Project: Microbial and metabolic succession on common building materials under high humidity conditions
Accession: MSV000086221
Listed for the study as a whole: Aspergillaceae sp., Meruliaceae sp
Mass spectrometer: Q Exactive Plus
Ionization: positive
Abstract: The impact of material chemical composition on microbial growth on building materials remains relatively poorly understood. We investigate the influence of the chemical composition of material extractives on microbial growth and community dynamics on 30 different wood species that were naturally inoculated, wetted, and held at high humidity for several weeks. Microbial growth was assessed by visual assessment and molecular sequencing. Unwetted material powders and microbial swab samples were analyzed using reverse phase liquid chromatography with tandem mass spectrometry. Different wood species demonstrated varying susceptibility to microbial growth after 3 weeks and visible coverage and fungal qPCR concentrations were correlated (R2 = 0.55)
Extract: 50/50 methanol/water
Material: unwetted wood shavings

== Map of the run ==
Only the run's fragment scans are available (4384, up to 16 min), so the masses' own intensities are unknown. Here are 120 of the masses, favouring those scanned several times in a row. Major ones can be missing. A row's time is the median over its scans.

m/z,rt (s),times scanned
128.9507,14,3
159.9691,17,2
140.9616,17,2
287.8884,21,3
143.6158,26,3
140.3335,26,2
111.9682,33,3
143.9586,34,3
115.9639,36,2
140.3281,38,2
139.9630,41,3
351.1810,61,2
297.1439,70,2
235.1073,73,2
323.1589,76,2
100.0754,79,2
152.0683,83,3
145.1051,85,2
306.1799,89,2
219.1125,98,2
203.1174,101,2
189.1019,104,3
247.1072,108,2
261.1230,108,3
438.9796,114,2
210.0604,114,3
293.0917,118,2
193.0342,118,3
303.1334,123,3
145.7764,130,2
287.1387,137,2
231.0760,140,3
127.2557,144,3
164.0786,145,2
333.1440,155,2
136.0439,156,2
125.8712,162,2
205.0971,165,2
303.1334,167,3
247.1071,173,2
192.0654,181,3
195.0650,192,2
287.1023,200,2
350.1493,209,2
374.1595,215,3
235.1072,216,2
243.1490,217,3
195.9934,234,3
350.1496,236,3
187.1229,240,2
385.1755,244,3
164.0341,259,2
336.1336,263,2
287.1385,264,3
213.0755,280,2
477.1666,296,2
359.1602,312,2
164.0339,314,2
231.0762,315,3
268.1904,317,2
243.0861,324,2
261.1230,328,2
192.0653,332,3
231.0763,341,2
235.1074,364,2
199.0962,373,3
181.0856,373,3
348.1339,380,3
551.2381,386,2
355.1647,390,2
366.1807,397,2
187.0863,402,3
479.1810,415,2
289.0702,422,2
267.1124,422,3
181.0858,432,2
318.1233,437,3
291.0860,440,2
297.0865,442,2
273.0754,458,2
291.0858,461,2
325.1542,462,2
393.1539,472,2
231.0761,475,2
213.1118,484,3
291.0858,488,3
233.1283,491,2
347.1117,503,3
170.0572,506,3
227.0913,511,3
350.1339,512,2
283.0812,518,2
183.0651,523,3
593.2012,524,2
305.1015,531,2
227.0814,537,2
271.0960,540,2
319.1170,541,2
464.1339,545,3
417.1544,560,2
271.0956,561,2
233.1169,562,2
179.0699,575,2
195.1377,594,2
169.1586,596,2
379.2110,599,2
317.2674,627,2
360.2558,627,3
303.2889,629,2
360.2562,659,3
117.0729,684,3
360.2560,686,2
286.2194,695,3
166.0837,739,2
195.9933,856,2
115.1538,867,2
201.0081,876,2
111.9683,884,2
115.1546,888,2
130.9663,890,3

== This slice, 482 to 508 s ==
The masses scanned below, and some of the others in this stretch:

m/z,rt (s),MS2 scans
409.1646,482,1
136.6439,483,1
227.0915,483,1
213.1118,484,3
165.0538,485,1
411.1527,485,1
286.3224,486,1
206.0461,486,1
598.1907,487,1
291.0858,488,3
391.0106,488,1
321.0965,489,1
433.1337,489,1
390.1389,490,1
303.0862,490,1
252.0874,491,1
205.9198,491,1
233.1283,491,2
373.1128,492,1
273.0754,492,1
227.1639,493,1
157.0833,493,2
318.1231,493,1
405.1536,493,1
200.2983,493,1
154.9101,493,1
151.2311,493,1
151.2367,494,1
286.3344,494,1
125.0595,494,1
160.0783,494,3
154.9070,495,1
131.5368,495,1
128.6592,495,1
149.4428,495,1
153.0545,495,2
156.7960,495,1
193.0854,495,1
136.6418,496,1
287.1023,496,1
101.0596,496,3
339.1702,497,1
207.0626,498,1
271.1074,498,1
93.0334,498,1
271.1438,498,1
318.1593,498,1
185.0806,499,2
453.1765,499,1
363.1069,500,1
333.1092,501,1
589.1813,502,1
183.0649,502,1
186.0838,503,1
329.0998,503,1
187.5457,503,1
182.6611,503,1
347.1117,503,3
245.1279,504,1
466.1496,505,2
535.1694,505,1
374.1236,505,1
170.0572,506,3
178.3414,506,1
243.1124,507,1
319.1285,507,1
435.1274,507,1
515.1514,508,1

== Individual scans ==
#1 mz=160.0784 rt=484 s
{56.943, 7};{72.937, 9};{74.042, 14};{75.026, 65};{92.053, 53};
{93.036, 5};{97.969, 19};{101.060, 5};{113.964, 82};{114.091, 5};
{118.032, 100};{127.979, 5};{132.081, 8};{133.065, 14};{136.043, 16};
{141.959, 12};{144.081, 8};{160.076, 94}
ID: Neutral losses: C3H6 to 118.032.

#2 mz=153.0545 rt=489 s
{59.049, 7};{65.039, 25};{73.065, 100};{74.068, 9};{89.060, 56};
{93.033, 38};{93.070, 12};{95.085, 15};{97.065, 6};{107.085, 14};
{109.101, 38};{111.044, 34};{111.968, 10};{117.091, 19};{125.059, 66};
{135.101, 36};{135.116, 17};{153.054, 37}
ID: The ion is C8H9O3+.

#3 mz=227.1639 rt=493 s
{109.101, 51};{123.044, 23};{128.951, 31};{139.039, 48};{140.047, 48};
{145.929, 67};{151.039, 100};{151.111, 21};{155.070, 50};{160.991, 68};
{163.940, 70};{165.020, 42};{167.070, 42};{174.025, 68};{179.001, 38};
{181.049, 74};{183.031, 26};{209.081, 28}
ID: Ion C13H23O3+, likely [M+H]+ of C13H22O3; structure open. Much of the strong signal is not assigned to this ion.

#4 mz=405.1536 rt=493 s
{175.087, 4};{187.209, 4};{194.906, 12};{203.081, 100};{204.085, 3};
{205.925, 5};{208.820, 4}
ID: Best ion formula, uncertain: C21H25O8+. This scan alone may not settle the call. Much of the strong signal is not assigned to this ion.

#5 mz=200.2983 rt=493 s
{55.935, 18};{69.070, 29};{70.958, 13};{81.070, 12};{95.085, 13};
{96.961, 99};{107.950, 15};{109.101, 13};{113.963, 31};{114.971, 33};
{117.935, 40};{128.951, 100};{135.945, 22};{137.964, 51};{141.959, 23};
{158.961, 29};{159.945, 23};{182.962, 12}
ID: Not annotated.

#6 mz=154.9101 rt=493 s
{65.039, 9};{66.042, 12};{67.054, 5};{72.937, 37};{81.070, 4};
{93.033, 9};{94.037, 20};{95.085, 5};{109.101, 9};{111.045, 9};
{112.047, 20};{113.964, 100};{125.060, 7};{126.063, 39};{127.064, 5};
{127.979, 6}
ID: No confident match or formula.

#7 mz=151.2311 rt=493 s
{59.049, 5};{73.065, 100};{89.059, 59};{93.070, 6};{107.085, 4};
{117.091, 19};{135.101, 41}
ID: Not annotated.

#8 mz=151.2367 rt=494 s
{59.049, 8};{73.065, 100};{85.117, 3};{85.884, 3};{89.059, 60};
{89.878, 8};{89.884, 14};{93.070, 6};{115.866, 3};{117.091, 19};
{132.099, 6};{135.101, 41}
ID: No annotation.

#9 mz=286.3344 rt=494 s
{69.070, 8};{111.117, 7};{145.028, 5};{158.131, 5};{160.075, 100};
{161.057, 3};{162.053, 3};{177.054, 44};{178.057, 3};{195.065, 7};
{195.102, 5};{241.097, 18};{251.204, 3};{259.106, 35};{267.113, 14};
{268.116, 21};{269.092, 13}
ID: By mass alone: 69.070 C5H9+.

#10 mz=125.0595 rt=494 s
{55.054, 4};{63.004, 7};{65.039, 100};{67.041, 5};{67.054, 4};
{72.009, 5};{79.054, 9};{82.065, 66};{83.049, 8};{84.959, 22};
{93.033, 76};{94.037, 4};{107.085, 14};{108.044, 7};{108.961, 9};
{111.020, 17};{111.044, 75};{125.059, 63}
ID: The ion is C7H9O2+. May be an in-source fragment.
Peaks: 125.059: C7H9O2+ (precursor); 111.044: C6H7O2+ loss of CH2; 93.033: C6H5O+ loss of CH4O; 83.049: C5H7O+ loss of C2H2O; 79.054: C6H7+ loss of CH2O2; 65.039: C5H5+ loss of C2H4O2

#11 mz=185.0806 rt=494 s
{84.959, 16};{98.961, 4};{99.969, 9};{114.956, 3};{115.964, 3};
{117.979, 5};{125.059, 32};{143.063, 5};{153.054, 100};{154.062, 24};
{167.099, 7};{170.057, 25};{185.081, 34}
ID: [M+H]+ of C9H12O4. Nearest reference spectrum 3,4,5-Trimethoxyphenol, O(C)c1c(OC)cc(O)cc1OC; the fit is partial, so an isomer is as likely. Class: Benzenoids / Phenols.
Peaks: 185.081: C9H13O4+ (precursor); 170.057: C8H10O4+•; 154.062: C8H10O3+•; 153.054: C8H9O3+ loss of CH4O; 125.059: C7H9O2+ loss of C2H4O2

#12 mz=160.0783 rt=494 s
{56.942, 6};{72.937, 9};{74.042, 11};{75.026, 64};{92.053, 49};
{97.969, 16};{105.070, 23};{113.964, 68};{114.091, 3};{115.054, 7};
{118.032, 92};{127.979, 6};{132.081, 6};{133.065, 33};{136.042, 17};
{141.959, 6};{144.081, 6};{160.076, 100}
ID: Neutral losses: C3H6 to 118.032.

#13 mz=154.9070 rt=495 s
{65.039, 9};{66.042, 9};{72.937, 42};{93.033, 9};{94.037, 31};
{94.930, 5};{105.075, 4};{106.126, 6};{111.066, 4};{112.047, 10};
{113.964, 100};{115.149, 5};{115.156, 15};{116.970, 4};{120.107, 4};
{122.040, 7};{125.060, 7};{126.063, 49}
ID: Unknown.

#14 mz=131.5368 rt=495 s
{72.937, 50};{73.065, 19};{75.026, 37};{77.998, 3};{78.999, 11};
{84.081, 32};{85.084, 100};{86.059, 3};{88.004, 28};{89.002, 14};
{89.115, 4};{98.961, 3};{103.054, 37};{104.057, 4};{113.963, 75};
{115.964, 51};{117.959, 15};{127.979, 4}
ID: Unknown.

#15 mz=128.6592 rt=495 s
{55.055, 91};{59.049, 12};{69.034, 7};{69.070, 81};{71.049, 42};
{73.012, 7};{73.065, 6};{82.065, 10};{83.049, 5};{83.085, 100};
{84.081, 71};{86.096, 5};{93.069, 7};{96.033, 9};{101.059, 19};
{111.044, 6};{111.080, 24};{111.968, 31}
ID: No annotation.

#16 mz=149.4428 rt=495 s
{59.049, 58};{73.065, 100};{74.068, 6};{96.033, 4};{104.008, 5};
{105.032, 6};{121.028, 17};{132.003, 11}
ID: Unassigned.

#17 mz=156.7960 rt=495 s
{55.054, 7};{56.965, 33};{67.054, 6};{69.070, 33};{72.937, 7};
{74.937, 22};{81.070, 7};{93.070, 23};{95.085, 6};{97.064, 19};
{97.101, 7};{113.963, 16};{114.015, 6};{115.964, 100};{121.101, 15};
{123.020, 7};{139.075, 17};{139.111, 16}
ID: No confident match or formula.

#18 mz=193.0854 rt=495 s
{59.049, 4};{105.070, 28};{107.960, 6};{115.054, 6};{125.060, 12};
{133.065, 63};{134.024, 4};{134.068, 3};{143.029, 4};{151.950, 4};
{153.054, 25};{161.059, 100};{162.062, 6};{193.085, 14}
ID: The ion is C11H13O3+. Likely class: Phenols.
Peaks: 193.085: C11H13O3+ (precursor); 161.059: C10H9O2+ loss of CH4O; 153.054: C8H9O3+ loss of C3H4; 133.065: C9H9O+ loss of C2H4O2; 125.060: C7H9O2+ loss of C4H4O; 115.054: C9H7+ loss of C2H6O3; 105.070: C8H9+ loss of C3H4O3

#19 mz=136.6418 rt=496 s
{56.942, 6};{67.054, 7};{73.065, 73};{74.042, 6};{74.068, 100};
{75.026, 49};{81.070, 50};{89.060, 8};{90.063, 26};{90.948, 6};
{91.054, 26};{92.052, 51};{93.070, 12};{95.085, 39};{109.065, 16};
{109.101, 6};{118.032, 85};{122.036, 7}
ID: Not annotated.

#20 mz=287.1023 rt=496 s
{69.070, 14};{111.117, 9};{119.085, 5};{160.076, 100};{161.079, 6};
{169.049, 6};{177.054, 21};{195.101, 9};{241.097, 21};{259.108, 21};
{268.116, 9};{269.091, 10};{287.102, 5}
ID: The ion is C15H15N2O4+.
Peaks: 287.102: C15H15N2O4+ (precursor); 269.091: C15H13N2O3+ loss of H2O; 259.108: C14H15N2O3+ loss of CO; 241.097: C14H13N2O2+ loss of CH2O2; 177.054: C10H9O3+; 169.049: C8H9O4+; 160.076: C10H10NO+; 119.085: C9H11+; 69.070: C5H9+

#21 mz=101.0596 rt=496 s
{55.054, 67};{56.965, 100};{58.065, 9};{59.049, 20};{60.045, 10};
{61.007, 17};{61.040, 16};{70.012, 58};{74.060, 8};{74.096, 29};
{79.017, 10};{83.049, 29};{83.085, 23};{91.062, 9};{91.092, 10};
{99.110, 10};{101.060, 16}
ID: The ion is C5H9O2+. May be an in-source fragment.

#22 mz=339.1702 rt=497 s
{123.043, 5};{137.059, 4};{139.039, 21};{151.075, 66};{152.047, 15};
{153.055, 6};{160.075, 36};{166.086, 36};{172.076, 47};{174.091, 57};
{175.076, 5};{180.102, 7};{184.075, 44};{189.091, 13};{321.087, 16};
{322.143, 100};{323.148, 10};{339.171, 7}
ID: Ranked ion formulas (unconfirmed): C20H23N2O3+ 0.88; C15H28N2NaO3S+ 0.11. The first would be C20H22N2O3 as [M+H]+. If C20H23N2O3+: fragment formulas: 322.143 C20H20NO3+, 189.091 C12H13O2+, 184.075 C12H10NO+, 180.102 C10H14NO2+, 175.076 C11H11O2+, 174.091 C11H12NO+, 172.076 C11H10NO+, 166.086 C9H12NO2+, 160.075 C10H10NO+, 153.055 C8H9O3+, 151.075 C9H11O2+, 139.039 C7H7O3+, 137.059 C8H9O2+, 123.043 C7H7O2+. Neutral losses: NH3 to 322.143.

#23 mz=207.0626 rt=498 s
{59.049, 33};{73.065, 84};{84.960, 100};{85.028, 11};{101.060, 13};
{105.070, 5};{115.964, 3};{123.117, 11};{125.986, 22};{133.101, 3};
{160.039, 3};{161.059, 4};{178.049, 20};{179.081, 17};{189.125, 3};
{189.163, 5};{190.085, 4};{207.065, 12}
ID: Elutes with scan 11, and together they fit one molecule, C9H12O4, as [M+H]+ there and [M+Na]+ here. So this ion is probably C9H12NaO4+.

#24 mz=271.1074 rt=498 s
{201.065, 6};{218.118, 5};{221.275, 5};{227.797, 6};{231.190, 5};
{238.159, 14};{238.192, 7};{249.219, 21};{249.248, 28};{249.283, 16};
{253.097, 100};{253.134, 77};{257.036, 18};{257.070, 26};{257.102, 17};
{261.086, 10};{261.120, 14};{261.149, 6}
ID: Best ion formula, uncertain: C15H15N2O3+. Much of the strong signal is not assigned to this ion.

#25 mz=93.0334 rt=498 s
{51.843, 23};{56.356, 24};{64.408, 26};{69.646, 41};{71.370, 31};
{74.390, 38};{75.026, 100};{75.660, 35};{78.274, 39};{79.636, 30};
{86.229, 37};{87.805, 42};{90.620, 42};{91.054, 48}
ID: Best ion formula, uncertain: C6H5O+. Another ion of the same compound would help confirm this. Much of the strong signal is not assigned to this ion.

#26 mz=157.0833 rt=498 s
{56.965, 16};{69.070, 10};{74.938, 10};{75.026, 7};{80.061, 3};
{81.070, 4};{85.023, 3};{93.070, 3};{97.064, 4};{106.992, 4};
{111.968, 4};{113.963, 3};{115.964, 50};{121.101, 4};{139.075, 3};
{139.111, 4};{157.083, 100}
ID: The ion is C6H14NaO3+. Another ion of the same compound would help confirm this.

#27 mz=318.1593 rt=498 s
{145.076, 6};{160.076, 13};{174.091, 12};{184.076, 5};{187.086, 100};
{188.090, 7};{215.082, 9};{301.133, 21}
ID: Ranked ion formulas (unconfirmed): C20H20N3O+ 0.74; C12H24N5O3S+ 0.25. The first would be C20H19N3O as [M+H]+. If C20H20N3O+: peaks explained: 301.133 C20H17N2O+, 187.086 C11H11N2O+, 184.076 C12H10NO+, 174.091 C11H12NO+, 160.076 C10H10NO+, 145.076 C9H9N2+. Neutral losses: NH3 to 301.133.

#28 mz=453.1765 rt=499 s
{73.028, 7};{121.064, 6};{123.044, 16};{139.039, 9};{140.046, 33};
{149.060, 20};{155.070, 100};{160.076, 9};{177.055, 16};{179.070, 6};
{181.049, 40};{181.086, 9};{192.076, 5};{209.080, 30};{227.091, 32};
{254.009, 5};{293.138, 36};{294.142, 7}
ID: The ion is C22H29O10+. Likely class: Organooxygen compounds.
Peaks: 293.138: C16H21O5+; 227.091: C11H15O5+; 209.080: C11H13O4+; 181.086: C10H13O3+; 181.049: C9H9O4+; 179.070: C10H11O3+; 177.055: C10H9O3+; 155.070: C8H11O3+; 149.060: C9H9O2+; 140.046: C7H8O3+•; 139.039: C7H7O3+; 123.044: C7H7O2+; 121.064: C8H9O+; 73.028: C3H5O2+

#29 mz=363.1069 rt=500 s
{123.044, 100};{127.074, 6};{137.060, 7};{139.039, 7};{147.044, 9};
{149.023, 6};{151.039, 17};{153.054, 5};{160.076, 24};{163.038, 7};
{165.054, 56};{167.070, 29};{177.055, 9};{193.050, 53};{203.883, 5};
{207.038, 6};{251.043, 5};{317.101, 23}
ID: The ion is C18H19O8+.
Peaks: 317.101: C17H17O6+ loss of CH2O2; 193.050: C10H9O4+; 177.055: C10H9O3+; 167.070: C9H11O3+; 165.054: C9H9O3+; 163.038: C9H7O3+; 153.054: C8H9O3+; 151.039: C8H7O3+; 149.023: C8H5O3+; 147.044: C9H7O2+; 139.039: C7H7O3+; 137.060: C8H9O2+; 127.074: C7H11O2+; 123.044: C7H7O2+

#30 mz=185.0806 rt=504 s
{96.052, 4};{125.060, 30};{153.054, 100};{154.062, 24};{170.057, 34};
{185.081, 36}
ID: Level 2: 3,4,5-Trimethoxyphenol | C9H12O4 | [M+H]+ | COc1cc(O)cc(OC)c1OC. Belongs to Phenols.
Peaks: 185.081: C9H13O4+ (precursor); 170.057: C8H10O4+•; 154.062: C8H10O3+•; 153.054: C8H9O3+ loss of CH4O; 125.060: C7H9O2+ loss of C2H4O2

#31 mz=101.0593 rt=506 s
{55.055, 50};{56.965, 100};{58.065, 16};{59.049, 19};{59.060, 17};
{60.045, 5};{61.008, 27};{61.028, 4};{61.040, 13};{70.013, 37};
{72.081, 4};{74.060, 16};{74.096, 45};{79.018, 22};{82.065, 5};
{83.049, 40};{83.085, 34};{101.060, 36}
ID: Ion C5H9O2+, likely [M+H]+ of C5H8O2; structure open. Much of the strong signal is not assigned to this ion.

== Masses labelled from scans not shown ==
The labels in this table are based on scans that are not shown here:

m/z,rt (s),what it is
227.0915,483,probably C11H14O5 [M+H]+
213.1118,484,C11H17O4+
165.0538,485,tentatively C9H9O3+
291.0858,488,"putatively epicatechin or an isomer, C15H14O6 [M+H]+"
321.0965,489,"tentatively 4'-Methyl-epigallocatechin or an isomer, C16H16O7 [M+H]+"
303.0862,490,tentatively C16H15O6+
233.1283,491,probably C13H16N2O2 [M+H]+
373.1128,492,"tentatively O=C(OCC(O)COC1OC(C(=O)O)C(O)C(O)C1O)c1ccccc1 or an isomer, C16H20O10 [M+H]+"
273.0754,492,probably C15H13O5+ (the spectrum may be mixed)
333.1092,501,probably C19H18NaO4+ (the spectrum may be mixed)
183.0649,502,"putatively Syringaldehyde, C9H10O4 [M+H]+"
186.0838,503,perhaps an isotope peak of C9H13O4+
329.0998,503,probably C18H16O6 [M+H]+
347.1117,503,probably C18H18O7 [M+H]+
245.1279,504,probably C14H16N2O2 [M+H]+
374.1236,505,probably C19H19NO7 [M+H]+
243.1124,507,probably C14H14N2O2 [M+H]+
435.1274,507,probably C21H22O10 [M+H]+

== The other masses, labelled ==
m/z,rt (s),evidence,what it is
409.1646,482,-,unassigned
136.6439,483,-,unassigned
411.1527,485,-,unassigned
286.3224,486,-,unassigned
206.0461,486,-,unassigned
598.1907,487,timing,probably [2M+NH4]+ of the molecule that gives 291.0858 (putatively epicatechin or an isomer)
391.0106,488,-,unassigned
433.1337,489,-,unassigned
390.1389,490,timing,probably [M+NH4]+ of the molecule that gives 373.1128 (tentatively O=C(OCC(O)COC1OC(C(=O)O)C(O)C(O)C1O)c1ccccc1 or an isomer)
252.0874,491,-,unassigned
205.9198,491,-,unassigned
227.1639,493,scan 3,probably C13H22O3 [M+H]+ (the spectrum may be mixed)
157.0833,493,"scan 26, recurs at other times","probably C6H14NaO3+ (perhaps background, or a peak's tail)"
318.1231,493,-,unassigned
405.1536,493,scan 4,tentatively C21H25O8+ (the spectrum may be mixed)
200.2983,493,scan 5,unassigned
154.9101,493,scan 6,unassigned
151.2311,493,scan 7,unassigned
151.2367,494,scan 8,unassigned
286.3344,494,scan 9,unassigned
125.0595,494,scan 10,C7H9O2+
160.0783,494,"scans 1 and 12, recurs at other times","unassigned (perhaps background, or a peak's tail)"
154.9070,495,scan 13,unassigned
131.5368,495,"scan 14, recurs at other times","unassigned (perhaps background, or a peak's tail)"
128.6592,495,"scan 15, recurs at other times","unassigned (perhaps background, or a peak's tail)"
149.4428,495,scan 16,unassigned
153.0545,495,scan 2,probably C8H9O3+
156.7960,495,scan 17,unassigned
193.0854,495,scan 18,C11H13O3+
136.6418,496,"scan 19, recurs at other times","unassigned (perhaps background, or a peak's tail)"
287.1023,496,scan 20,C15H15N2O4+
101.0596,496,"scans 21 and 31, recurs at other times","probably C5H8O2 [M+H]+ (the spectrum may be mixed) (perhaps background, or a peak's tail)"
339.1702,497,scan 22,unassigned
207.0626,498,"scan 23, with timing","probably [M+Na]+ of the molecule that gives 185.0806 (putatively 3,4,5-Trimethoxyphenol)"
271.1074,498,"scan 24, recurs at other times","tentatively C15H15N2O3+ (the spectrum may be mixed) (perhaps background, or a peak's tail)"
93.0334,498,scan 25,tentatively C6H5O+ (the spectrum may be mixed)
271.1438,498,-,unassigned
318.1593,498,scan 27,unassigned
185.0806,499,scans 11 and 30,"putatively 3,4,5-Trimethoxyphenol, C9H12O4 [M+H]+"
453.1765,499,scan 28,C22H29O10+
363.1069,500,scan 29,C18H19O8+
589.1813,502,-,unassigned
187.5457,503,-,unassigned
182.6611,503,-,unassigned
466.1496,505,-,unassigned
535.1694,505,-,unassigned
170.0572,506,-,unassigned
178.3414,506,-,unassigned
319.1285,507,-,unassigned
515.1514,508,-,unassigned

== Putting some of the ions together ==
- At 488 s, 2 masses probably come from one molecule, putatively epicatechin or an isomer (C15H14O6): 291.0858 [M+H]+ and 598.1907 [2M+NH4]+.
- At 492 s, 2 masses probably come from one molecule, tentatively O=C(OCC(O)COC1OC(C(=O)O)C(O)C(O)C1O)c1ccccc1 or an isomer (C16H20O10): 373.1128 [M+H]+ and 390.1389 [M+NH4]+.
- At 499 s, 2 masses probably come from one molecule, putatively 3,4,5-Trimethoxyphenol (C9H12O4): 185.0806 [M+H]+ and 207.0626 [M+Na]+.